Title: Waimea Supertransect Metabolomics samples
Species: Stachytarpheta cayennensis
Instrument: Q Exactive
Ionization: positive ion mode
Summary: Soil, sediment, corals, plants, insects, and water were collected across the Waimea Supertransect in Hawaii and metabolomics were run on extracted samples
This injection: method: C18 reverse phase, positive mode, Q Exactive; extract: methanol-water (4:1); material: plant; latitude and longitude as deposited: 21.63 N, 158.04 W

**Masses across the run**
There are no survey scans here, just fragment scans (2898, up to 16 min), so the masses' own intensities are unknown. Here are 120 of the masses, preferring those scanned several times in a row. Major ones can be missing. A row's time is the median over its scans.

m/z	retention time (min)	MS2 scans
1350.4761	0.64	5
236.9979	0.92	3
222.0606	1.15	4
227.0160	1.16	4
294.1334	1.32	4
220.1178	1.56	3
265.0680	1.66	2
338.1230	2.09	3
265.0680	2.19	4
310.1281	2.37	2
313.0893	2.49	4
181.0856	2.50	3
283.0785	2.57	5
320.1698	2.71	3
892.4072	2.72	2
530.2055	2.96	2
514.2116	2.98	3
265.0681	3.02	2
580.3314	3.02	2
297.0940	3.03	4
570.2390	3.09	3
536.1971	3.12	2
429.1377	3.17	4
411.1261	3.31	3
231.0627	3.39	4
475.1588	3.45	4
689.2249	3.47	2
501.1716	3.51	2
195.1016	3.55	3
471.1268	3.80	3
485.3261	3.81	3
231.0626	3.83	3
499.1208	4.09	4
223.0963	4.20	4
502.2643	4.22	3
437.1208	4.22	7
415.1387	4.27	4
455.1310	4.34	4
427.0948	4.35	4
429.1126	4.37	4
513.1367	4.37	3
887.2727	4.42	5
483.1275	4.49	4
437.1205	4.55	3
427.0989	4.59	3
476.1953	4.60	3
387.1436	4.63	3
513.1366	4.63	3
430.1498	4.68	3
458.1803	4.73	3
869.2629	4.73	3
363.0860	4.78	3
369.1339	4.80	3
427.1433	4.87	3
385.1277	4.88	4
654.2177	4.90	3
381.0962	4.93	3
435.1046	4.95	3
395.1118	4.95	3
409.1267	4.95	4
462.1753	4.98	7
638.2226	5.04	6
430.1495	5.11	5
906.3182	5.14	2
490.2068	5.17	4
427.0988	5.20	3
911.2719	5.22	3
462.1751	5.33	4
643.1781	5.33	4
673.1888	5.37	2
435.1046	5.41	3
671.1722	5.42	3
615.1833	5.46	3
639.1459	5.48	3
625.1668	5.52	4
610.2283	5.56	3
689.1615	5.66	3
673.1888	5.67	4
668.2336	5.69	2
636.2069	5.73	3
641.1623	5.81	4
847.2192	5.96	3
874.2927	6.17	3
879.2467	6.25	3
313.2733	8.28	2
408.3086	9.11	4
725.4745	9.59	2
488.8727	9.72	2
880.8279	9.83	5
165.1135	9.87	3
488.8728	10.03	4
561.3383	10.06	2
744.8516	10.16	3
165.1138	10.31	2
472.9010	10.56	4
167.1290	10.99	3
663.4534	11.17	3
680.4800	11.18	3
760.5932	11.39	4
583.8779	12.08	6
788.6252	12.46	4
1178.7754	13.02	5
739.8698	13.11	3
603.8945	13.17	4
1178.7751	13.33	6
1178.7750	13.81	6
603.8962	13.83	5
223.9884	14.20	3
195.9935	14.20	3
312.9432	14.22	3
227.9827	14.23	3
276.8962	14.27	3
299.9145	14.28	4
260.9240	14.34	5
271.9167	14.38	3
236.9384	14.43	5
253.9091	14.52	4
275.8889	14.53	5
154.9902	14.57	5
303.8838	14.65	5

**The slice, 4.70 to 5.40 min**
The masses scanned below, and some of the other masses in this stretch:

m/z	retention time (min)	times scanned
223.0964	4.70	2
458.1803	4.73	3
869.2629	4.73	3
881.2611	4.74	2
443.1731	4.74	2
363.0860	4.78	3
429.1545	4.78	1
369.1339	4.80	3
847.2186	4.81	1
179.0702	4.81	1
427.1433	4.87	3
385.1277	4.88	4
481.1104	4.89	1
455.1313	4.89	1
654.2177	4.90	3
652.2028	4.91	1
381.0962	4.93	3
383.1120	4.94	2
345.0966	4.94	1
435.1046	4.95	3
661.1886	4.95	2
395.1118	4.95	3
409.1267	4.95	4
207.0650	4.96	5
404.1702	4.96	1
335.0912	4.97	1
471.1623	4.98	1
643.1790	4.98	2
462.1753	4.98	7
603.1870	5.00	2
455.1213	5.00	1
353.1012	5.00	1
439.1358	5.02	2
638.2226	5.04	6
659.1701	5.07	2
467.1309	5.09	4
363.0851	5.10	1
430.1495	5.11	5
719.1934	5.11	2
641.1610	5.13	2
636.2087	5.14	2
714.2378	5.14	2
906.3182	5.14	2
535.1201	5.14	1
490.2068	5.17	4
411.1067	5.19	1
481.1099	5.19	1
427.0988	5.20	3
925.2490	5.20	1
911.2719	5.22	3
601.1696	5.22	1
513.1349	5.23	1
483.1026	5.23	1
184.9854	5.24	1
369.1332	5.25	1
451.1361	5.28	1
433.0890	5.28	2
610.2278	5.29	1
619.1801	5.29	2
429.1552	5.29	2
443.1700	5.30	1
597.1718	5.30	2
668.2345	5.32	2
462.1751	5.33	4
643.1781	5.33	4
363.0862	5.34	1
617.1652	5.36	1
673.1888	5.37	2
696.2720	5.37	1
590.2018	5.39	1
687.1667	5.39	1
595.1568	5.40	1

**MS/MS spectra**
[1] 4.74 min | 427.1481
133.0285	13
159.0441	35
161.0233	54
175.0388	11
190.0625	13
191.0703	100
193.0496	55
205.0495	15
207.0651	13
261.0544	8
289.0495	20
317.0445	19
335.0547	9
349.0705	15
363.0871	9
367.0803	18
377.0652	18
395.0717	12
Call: Reads as calcium adduct ion (CaC15H31O11+).

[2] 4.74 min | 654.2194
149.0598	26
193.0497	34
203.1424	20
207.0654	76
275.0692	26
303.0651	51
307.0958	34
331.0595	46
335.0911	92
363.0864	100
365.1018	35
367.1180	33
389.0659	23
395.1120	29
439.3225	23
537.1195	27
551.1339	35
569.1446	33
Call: C33H36NO13+; most likely C33H32O13 as [M+NH4]+. No structure assigned.
Annotated peaks:
- 149.0598: C9H9O2+
- 193.0497: C10H9O4+
- 207.0654: C11H11O4+
- 303.0651: C19H11O4+
- 363.0864: C21H15O6+
- 365.1018: C21H17O6+
- 367.1180: C21H19O6+
- 389.0659: C22H13O7+
- 537.1195: C31H21O9+
- 551.1339: C32H23O9+
- 569.1446: C32H25O10+

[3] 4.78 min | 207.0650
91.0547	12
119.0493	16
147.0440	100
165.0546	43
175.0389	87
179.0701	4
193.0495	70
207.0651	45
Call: Ion formula C11H11O4+; adduct and structure open.
Annotated peaks:
- 91.0547: C7H7+
- 119.0493: C8H7O+ loss of C3H4O3
- 147.0440: C9H7O2+ loss of C2H4O2
- 165.0546: C9H9O3+ loss of C2H2O
- 175.0389: C10H7O3+ loss of CH4O
- 179.0701: C10H11O3+ loss of CO
- 193.0495: C10H9O4+ loss of CH2
- 207.0651: precursor

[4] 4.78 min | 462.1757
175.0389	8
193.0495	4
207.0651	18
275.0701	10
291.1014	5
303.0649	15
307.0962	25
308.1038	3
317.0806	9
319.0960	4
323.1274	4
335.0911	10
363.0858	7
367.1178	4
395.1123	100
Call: C23H28NO9+; most likely C23H24O9 as [M+NH4]+. No structure assigned.
Annotated peaks:
- 175.0389: C10H7O3+
- 193.0495: C10H9O4+
- 207.0651: C11H11O4+
- 395.1123: C22H19O7+

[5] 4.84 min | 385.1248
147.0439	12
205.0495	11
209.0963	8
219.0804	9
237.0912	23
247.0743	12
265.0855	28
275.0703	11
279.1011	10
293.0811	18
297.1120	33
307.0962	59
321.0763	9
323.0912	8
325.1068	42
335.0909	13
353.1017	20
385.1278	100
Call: No confident formula. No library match.

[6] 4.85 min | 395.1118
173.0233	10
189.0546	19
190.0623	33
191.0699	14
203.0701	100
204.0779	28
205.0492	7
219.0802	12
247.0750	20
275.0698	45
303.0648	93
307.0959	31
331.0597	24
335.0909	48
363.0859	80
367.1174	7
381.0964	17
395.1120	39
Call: Ion formula C22H19O7+; adduct and structure open.

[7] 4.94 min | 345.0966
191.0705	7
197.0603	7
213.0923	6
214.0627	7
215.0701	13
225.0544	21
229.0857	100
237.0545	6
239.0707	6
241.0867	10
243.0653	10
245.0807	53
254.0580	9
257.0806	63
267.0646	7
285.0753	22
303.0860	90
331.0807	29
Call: C18H17O7+; most likely C18H16O7 as [M+H]+. No structure assigned.
Possible structures for C18H16O7 [M+H]+ (probability):
- Trypacidin, COC(=O)C1=CC(=O)C=C(OC)C12Oc1cc(C)cc(OC)c1C2=O (0.10)
- COC(=O)C12Oc3cc(C)cc(O)c3C(=O)C1=CC=CC2OC(C)=O (0.05)
- COC(=O)c1c(O)cc2c(c1C)Oc1cc(OC)cc(C)c1C(=O)O2 (in silico) (0.03)
- other (0.82)
Annotated peaks:
- 191.0705: C11H11O3+
- 197.0603: C13H9O2+
- 213.0923: C14H13O2+
- 215.0701: C13H11O3+
- 225.0544: C14H9O3+
- 229.0857: C14H13O3+
- 237.0545: C15H9O3+
- 239.0707: C15H11O3+
- 241.0867: C15H13O3+
- 243.0653: C14H11O4+
- 245.0807: C14H13O4+
- 257.0806: C15H13O4+ loss of C3H4O3

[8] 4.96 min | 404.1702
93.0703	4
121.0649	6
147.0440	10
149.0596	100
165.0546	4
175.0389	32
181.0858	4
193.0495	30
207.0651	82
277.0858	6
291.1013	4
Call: C21H26NO7+; most likely C21H22O7 as [M+NH4]+. No structure assigned.
Annotated peaks:
- 121.0649: C8H9O+
- 147.0440: C9H7O2+
- 149.0596: C9H9O2+
- 165.0546: C9H9O3+
- 175.0389: C10H7O3+
- 181.0858: C10H13O3+
- 193.0495: C10H9O4+
- 207.0651: C11H11O4+
- 277.0858: C18H13O3+
- 291.1013: C19H15O3+

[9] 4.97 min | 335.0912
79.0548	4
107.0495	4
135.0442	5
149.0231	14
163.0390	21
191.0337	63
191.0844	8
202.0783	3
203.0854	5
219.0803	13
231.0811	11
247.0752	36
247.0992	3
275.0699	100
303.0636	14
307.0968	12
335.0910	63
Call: Ion formula C20H15O5+; adduct and structure open.
Annotated peaks:
- 135.0442: C8H7O2+
- 149.0231: C8H5O3+
- 163.0390: C9H7O3+
- 191.0337: C10H7O4+
- 203.0854: C16H11+
- 219.0803: C16H11O+
- 231.0811: C17H11O+
- 247.0752: C17H11O2+ loss of C3H4O3
- 275.0699: C18H11O3+ loss of C2H4O2
- 307.0968: C19H15O4+ loss of CO
- 335.0910: precursor

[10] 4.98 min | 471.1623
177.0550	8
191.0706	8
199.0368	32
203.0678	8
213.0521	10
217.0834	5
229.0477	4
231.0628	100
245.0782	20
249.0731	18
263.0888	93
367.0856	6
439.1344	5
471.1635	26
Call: C23H28NaO9+; most likely C23H28O9 as [M+Na]+. No structure assigned.
Annotated peaks:
- 177.0550: C10H9O3+
- 191.0706: C11H11O3+
- 199.0368: C10H8NaO3+
- 203.0678: C10H12NaO3+
- 213.0521: C11H10NaO3+
- 217.0834: C11H14NaO3+
- 231.0628: C11H12NaO4+
- 245.0782: C12H14NaO4+
- 249.0731: C11H14NaO5+
- 263.0888: C12H16NaO5+
- 471.1635: precursor

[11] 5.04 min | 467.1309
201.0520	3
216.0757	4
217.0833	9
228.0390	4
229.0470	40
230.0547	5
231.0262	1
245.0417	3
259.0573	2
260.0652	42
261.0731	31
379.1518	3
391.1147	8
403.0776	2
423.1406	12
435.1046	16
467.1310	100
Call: C23H24NaO9+; most likely C23H24O9 as [M+Na]+. No structure assigned.
Annotated peaks:
- 201.0520: C10H10NaO3+
- 217.0833: C11H14NaO3+
- 229.0470: C11H10NaO4+
- 230.0547: C11H11NaO4+•
- 245.0417: C11H10NaO5+
- 260.0652: C12H13NaO5+•
- 261.0731: C12H14NaO5+
- 379.1518: C21H24NaO5+ loss of C2O4
- 467.1310: precursor

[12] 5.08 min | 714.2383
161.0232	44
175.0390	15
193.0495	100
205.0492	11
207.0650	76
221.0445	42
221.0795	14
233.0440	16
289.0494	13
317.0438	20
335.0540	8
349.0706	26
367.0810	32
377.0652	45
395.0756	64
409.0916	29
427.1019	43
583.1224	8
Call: C35H40NO15+; most likely C35H36O15 as [M+NH4]+. No structure assigned.
Annotated peaks:
- 161.0232: C9H5O3+
- 175.0390: C10H7O3+
- 193.0495: C10H9O4+
- 205.0492: C11H9O4+
- 207.0650: C11H11O4+
- 221.0445: C11H9O5+
- 349.0706: C20H13O6+
- 367.0810: C20H15O7+
- 409.0916: C22H17O8+

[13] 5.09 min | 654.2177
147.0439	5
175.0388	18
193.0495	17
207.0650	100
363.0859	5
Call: C33H36NO13+; most likely C33H32O13 as [M+NH4]+. No structure assigned.
Annotated peaks:
- 147.0439: C9H7O2+
- 175.0388: C10H7O3+
- 193.0495: C10H9O4+
- 207.0650: C11H11O4+

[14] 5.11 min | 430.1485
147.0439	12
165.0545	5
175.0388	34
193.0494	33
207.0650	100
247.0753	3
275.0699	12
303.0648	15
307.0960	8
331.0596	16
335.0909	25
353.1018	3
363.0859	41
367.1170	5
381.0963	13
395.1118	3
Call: Ion formula C22H24NO8+; adduct and structure open.
Annotated peaks:
- 147.0439: C9H7O2+
- 165.0545: C9H9O3+
- 175.0388: C10H7O3+
- 193.0494: C10H9O4+
- 207.0650: C11H11O4+

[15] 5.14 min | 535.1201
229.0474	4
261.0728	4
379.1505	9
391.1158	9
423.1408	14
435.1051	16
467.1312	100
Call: Formula candidates: C15H29N4O13P2+, score 0.10. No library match.

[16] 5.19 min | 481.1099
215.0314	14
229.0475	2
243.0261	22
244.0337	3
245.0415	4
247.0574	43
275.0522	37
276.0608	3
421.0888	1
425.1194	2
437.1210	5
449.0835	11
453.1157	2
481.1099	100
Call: C23H22NaO10+; most likely C23H22O10 as [M+Na]+. No structure assigned.
Annotated peaks:
- 215.0314: C10H8NaO4+
- 229.0475: C11H10NaO4+
- 243.0261: C11H8NaO5+
- 247.0574: C11H12NaO5+
- 437.1210: C22H22NaO8+ loss of CO2
- 481.1099: precursor

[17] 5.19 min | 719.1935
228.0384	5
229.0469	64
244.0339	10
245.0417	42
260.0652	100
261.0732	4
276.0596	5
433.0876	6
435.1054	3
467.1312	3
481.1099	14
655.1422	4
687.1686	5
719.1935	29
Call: Elutes with scan 12, and the two masses fit one molecule, C35H36O15, as [M+NH4]+ there and [M+Na]+ here. The ion is then C35H36NaO15+.
Annotated peaks:
- 229.0469: C11H10NaO4+
- 245.0417: C11H10NaO5+
- 260.0652: C12H13NaO5+•
- 687.1686: C34H32NaO14+ loss of CH4O
- 719.1935: precursor

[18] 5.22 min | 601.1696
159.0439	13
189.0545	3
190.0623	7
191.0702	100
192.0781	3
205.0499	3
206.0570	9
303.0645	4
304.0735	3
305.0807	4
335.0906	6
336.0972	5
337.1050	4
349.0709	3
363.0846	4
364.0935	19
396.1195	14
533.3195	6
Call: Ion formula probably C33H29O11+. Another ion of the same compound would help confirm this.
Annotated peaks:
- 159.0439: C10H7O2+
- 191.0702: C11H11O3+

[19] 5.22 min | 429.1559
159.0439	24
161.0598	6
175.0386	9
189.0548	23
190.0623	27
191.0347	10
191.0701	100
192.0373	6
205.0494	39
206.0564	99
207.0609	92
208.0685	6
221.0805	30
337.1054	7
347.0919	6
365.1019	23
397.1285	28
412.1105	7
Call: C23H25O8+; most likely C23H24O8 as [M+H]+. No structure assigned.
Possible structures for C23H24O8 [M+H]+ (probability):
- COC(=O)C=Cc1ccc(OCOc2ccc(C=CC(=O)OC)cc2OC)c(OC)c1 (0.17)
- COC(=O)C=Cc1cc(OC)c2c(c1)C(C(=O)OC)C(c1ccc(OC)c(OC)c1)O2 (0.07)
- other (0.76)
Annotated peaks:
- 159.0439: C10H7O2+
- 161.0598: C10H9O2+
- 175.0386: C10H7O3+
- 189.0548: C11H9O3+
- 190.0623: C11H10O3+•
- 191.0347: C10H7O4+
- 191.0701: C11H11O3+
- 205.0494: C11H9O4+
- 221.0805: C12H13O4+
- 347.0919: C21H15O5+
- 365.1019: C21H17O6+
- 397.1285: C22H21O7+ loss of CH4O

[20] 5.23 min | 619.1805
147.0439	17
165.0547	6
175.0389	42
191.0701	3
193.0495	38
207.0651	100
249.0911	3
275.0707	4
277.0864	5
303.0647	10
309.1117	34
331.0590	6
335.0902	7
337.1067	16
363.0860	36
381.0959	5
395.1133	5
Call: Ion formula probably C33H31O12+.
Annotated peaks:
- 147.0439: C9H7O2+
- 165.0547: C9H9O3+
- 175.0389: C10H7O3+
- 193.0495: C10H9O4+
- 207.0651: C11H11O4+
- 275.0707: C18H11O3+
- 277.0864: C18H13O3+
- 395.1133: C22H19O7+

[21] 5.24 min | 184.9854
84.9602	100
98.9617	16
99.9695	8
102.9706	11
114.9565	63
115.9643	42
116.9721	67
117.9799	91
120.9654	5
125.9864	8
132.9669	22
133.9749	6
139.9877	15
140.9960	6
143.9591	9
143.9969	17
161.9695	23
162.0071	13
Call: Reads as inorganic or metal-containing ion.

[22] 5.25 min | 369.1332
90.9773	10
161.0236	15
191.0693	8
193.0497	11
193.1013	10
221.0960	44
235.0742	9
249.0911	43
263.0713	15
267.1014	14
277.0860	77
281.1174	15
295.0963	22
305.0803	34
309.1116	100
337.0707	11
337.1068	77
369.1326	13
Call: C21H21O6+; most likely C21H20O6 as [M+H]+. No structure assigned.
Annotated peaks:
- 161.0236: C9H5O3+
- 193.0497: C10H9O4+
- 193.1013: C15H13+
- 221.0960: C16H13O+
- 249.0911: C17H13O2+
- 263.0713: C17H11O3+
- 267.1014: C17H15O3+
- 277.0860: C18H13O3+ loss of C3H8O3
- 281.1174: C18H17O3+ loss of C3H4O3
- 295.0963: C18H15O4+ loss of C3H6O2
- 369.1326: precursor

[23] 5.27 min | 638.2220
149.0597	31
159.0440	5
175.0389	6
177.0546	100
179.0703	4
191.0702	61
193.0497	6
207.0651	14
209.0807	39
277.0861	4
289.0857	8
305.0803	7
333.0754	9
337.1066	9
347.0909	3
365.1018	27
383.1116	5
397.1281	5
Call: C33H36NO12+; most likely C33H32O12 as [M+NH4]+. No structure assigned.
Annotated peaks:
- 149.0597: C9H9O2+
- 159.0440: C10H7O2+
- 175.0389: C10H7O3+
- 177.0546: C10H9O3+
- 191.0702: C11H11O3+
- 193.0497: C10H9O4+
- 207.0651: C11H11O4+
- 209.0807: C11H13O4+
- 277.0861: C18H13O3+
- 289.0857: C19H13O3+
- 365.1018: C21H17O6+
- 397.1281: C22H21O7+

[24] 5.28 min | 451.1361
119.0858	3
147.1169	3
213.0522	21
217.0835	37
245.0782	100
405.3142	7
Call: Elutes with scan 19, and together they fit one molecule, C23H24O8, as [M+H]+ there and [M+Na]+ here. So this ion is probably C23H24NaO8+.
Annotated peaks:
- 213.0522: C11H10NaO3+
- 217.0835: C11H14NaO3+
- 245.0782: C12H14NaO4+

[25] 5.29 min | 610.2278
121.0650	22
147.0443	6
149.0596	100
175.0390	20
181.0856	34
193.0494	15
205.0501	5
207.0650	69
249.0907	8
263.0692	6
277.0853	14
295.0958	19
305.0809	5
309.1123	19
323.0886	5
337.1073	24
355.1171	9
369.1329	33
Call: C32H36NO11+; most likely C32H32O11 as [M+NH4]+. No structure assigned.
Annotated peaks:
- 121.0650: C8H9O+
- 147.0443: C9H7O2+
- 149.0596: C9H9O2+
- 175.0390: C10H7O3+
- 181.0856: C10H13O3+
- 193.0494: C10H9O4+
- 205.0501: C11H9O4+
- 207.0650: C11H11O4+
- 249.0907: C17H13O2+
- 305.0809: C19H13O4+
- 309.1123: C19H17O4+
- 337.1073: C20H17O5+

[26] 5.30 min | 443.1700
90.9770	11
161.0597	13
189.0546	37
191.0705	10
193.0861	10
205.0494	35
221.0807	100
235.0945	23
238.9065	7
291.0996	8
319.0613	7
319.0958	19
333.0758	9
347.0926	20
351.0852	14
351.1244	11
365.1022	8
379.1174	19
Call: Ion formula probably C24H27O8+.
Annotated peaks:
- 161.0597: C10H9O2+
- 189.0546: C11H9O3+
- 191.0705: C11H11O3+
- 193.0861: C11H13O3+
- 205.0494: C11H9O4+
- 221.0807: C12H13O4+
- 347.0926: C21H15O5+
- 351.1244: C21H19O5+ loss of C3H8O3
- 365.1022: C21H17O6+
- 379.1174: C22H19O6+

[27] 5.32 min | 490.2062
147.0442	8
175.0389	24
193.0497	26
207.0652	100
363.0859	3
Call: Ion formula probably C25H32NO9+.
Annotated peaks:
- 147.0442: C9H7O2+
- 175.0389: C10H7O3+
- 193.0497: C10H9O4+
- 207.0652: C11H11O4+

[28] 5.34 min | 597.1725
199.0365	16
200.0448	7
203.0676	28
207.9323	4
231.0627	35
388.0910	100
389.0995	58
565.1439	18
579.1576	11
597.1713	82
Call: Ion formula probably C32H30NaO10+. Another ion of the same compound would help confirm this.
Annotated peaks:
- 199.0365: C10H8NaO3+
- 203.0676: C10H12NaO3+
- 231.0627: C11H12NaO4+
- 389.0995: C21H18NaO6+
- 597.1713: precursor

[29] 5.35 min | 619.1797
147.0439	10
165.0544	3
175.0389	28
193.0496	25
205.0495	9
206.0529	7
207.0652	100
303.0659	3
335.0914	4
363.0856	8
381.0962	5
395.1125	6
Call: Ion formula probably C33H31O12+.
Annotated peaks:
- 147.0439: C9H7O2+
- 175.0389: C10H7O3+
- 193.0496: C10H9O4+
- 205.0495: C11H9O4+
- 207.0652: C11H11O4+
- 335.0914: C20H15O5+
- 395.1125: C22H19O7+

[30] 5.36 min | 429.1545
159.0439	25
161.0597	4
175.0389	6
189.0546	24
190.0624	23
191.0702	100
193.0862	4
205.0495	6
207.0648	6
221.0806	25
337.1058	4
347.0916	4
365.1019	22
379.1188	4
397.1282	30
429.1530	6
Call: C23H25O8+; most likely C23H24O8 as [M+H]+. No structure assigned.
Possible structures for C23H24O8 [M+H]+ (probability):
- COC(=O)C=Cc1ccc(OCOc2ccc(C=CC(=O)OC)cc2OC)c(OC)c1 (0.18)
- COC(=O)C=Cc1cc(OC)c2c(c1)C(C(=O)OC)C(c1ccc(OC)c(OC)c1)O2 (0.07)
- other (0.75)
Annotated peaks:
- 159.0439: C10H7O2+
- 161.0597: C10H9O2+
- 175.0389: C10H7O3+
- 189.0546: C11H9O3+
- 190.0624: C11H10O3+•
- 191.0702: C11H11O3+
- 193.0862: C11H13O3+
- 205.0495: C11H9O4+
- 207.0648: C11H11O4+
- 221.0806: C12H13O4+
- 365.1019: C21H17O6+
- 397.1282: C22H21O7+ loss of CH4O
- 429.1530: precursor

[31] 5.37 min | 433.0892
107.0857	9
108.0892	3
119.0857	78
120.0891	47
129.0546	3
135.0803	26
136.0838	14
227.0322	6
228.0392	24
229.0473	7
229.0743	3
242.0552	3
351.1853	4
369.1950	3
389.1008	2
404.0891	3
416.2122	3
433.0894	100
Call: C22H18NaO8+; most likely C22H18O8 as [M+Na]+. No structure assigned.
Annotated peaks:
- 107.0857: C8H11+
- 119.0857: C9H11+
- 129.0546: C6H9O3+
- 135.0803: C9H11O+
- 227.0322: C11H8NaO4+
- 228.0392: C11H9NaO4+•
- 229.0473: C11H10NaO4+
- 433.0894: precursor

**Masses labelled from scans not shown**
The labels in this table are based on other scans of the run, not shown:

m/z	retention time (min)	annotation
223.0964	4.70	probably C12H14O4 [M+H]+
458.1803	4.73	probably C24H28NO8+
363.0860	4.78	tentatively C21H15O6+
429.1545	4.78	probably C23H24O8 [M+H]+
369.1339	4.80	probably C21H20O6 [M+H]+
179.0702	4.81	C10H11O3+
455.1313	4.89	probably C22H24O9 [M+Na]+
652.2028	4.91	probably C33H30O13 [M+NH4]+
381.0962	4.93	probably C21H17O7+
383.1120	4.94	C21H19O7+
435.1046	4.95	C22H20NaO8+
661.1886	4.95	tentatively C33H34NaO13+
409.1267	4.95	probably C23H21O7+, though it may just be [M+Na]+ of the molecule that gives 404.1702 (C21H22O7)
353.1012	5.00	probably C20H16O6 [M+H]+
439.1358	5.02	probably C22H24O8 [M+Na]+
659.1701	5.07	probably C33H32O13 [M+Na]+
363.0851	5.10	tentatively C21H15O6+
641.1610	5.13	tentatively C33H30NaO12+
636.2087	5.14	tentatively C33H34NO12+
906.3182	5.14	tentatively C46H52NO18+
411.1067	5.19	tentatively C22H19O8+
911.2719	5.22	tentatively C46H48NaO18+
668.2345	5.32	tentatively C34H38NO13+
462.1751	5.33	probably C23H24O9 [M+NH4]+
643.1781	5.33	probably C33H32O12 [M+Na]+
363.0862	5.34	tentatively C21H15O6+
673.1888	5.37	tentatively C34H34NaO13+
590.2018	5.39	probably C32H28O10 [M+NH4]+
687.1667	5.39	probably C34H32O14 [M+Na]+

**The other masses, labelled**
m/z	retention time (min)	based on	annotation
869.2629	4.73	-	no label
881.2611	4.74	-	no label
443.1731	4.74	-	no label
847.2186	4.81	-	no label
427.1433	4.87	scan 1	probably a calcium adduct ion
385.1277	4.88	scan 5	no label
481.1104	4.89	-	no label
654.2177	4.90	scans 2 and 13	probably C33H32O13 [M+NH4]+
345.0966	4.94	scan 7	probably C18H16O7 [M+H]+
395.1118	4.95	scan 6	probably C22H19O7+
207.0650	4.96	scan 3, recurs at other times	C11H11O4+ (perhaps background, or a peak's tail)
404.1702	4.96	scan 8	probably C21H22O7 [M+NH4]+
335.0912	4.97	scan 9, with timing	probably [M+H-H2O]+ of the molecule that gives 353.1012 (C20H16O6)
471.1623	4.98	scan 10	probably C23H28O9 [M+Na]+
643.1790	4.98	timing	probably [M+Na]+ of the molecule that gives 638.2226 (C33H32O12)
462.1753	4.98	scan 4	probably C23H24O9 [M+NH4]+
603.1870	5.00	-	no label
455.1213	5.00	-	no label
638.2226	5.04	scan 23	probably C33H32O12 [M+NH4]+
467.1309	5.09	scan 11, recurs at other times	probably C23H24O9 [M+Na]+ (perhaps background, or a peak's tail)
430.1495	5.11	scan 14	C22H24NO8+
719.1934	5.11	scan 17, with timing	probably [M+Na]+ of the molecule that gives 714.2378 (C35H36O15)
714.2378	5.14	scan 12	probably C35H36O15 [M+NH4]+
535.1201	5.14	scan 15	no label
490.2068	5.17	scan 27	tentatively C25H32NO9+
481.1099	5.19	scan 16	probably C23H22O10 [M+Na]+
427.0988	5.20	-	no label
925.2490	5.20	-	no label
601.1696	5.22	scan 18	tentatively C33H29O11+
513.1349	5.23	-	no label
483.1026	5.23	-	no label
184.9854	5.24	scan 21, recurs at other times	probably an inorganic or metal-containing ion (perhaps background, or a peak's tail)
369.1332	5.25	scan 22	probably C21H20O6 [M+H]+
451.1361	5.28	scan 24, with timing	probably [M+Na]+ of the molecule that gives 429.1552 (C23H24O8)
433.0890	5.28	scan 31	probably C22H18O8 [M+Na]+
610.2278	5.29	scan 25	probably C32H32O11 [M+NH4]+
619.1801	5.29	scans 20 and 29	tentatively C33H31O12+
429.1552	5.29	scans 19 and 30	probably C23H24O8 [M+H]+
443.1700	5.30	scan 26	tentatively C24H27O8+
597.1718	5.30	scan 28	tentatively C32H30NaO10+
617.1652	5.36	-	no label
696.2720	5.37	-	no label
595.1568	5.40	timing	probably [M+Na]+ of the molecule that gives 590.2018 (C32H28O10)

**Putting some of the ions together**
- At 5.00 min, 2 masses probably come from one molecule, C20H16O6: 353.1012 [M+H]+ and 335.0912 [M+H-H2O]+.
- At 5.04 min, 2 masses probably come from one molecule, C33H32O12: 638.2226 [M+NH4]+ and 643.1790 [M+Na]+.
- At 5.14 min, 2 masses probably come from one molecule, C35H36O15: 714.2378 [M+NH4]+ and 719.1934 [M+Na]+.
- At 5.29 min, 2 masses probably come from one molecule, C23H24O8: 429.1552 [M+H]+ and 451.1361 [M+Na]+.
- At 5.39 min, 2 masses probably come from one molecule, C32H28O10: 590.2018 [M+NH4]+ and 595.1568 [M+Na]+.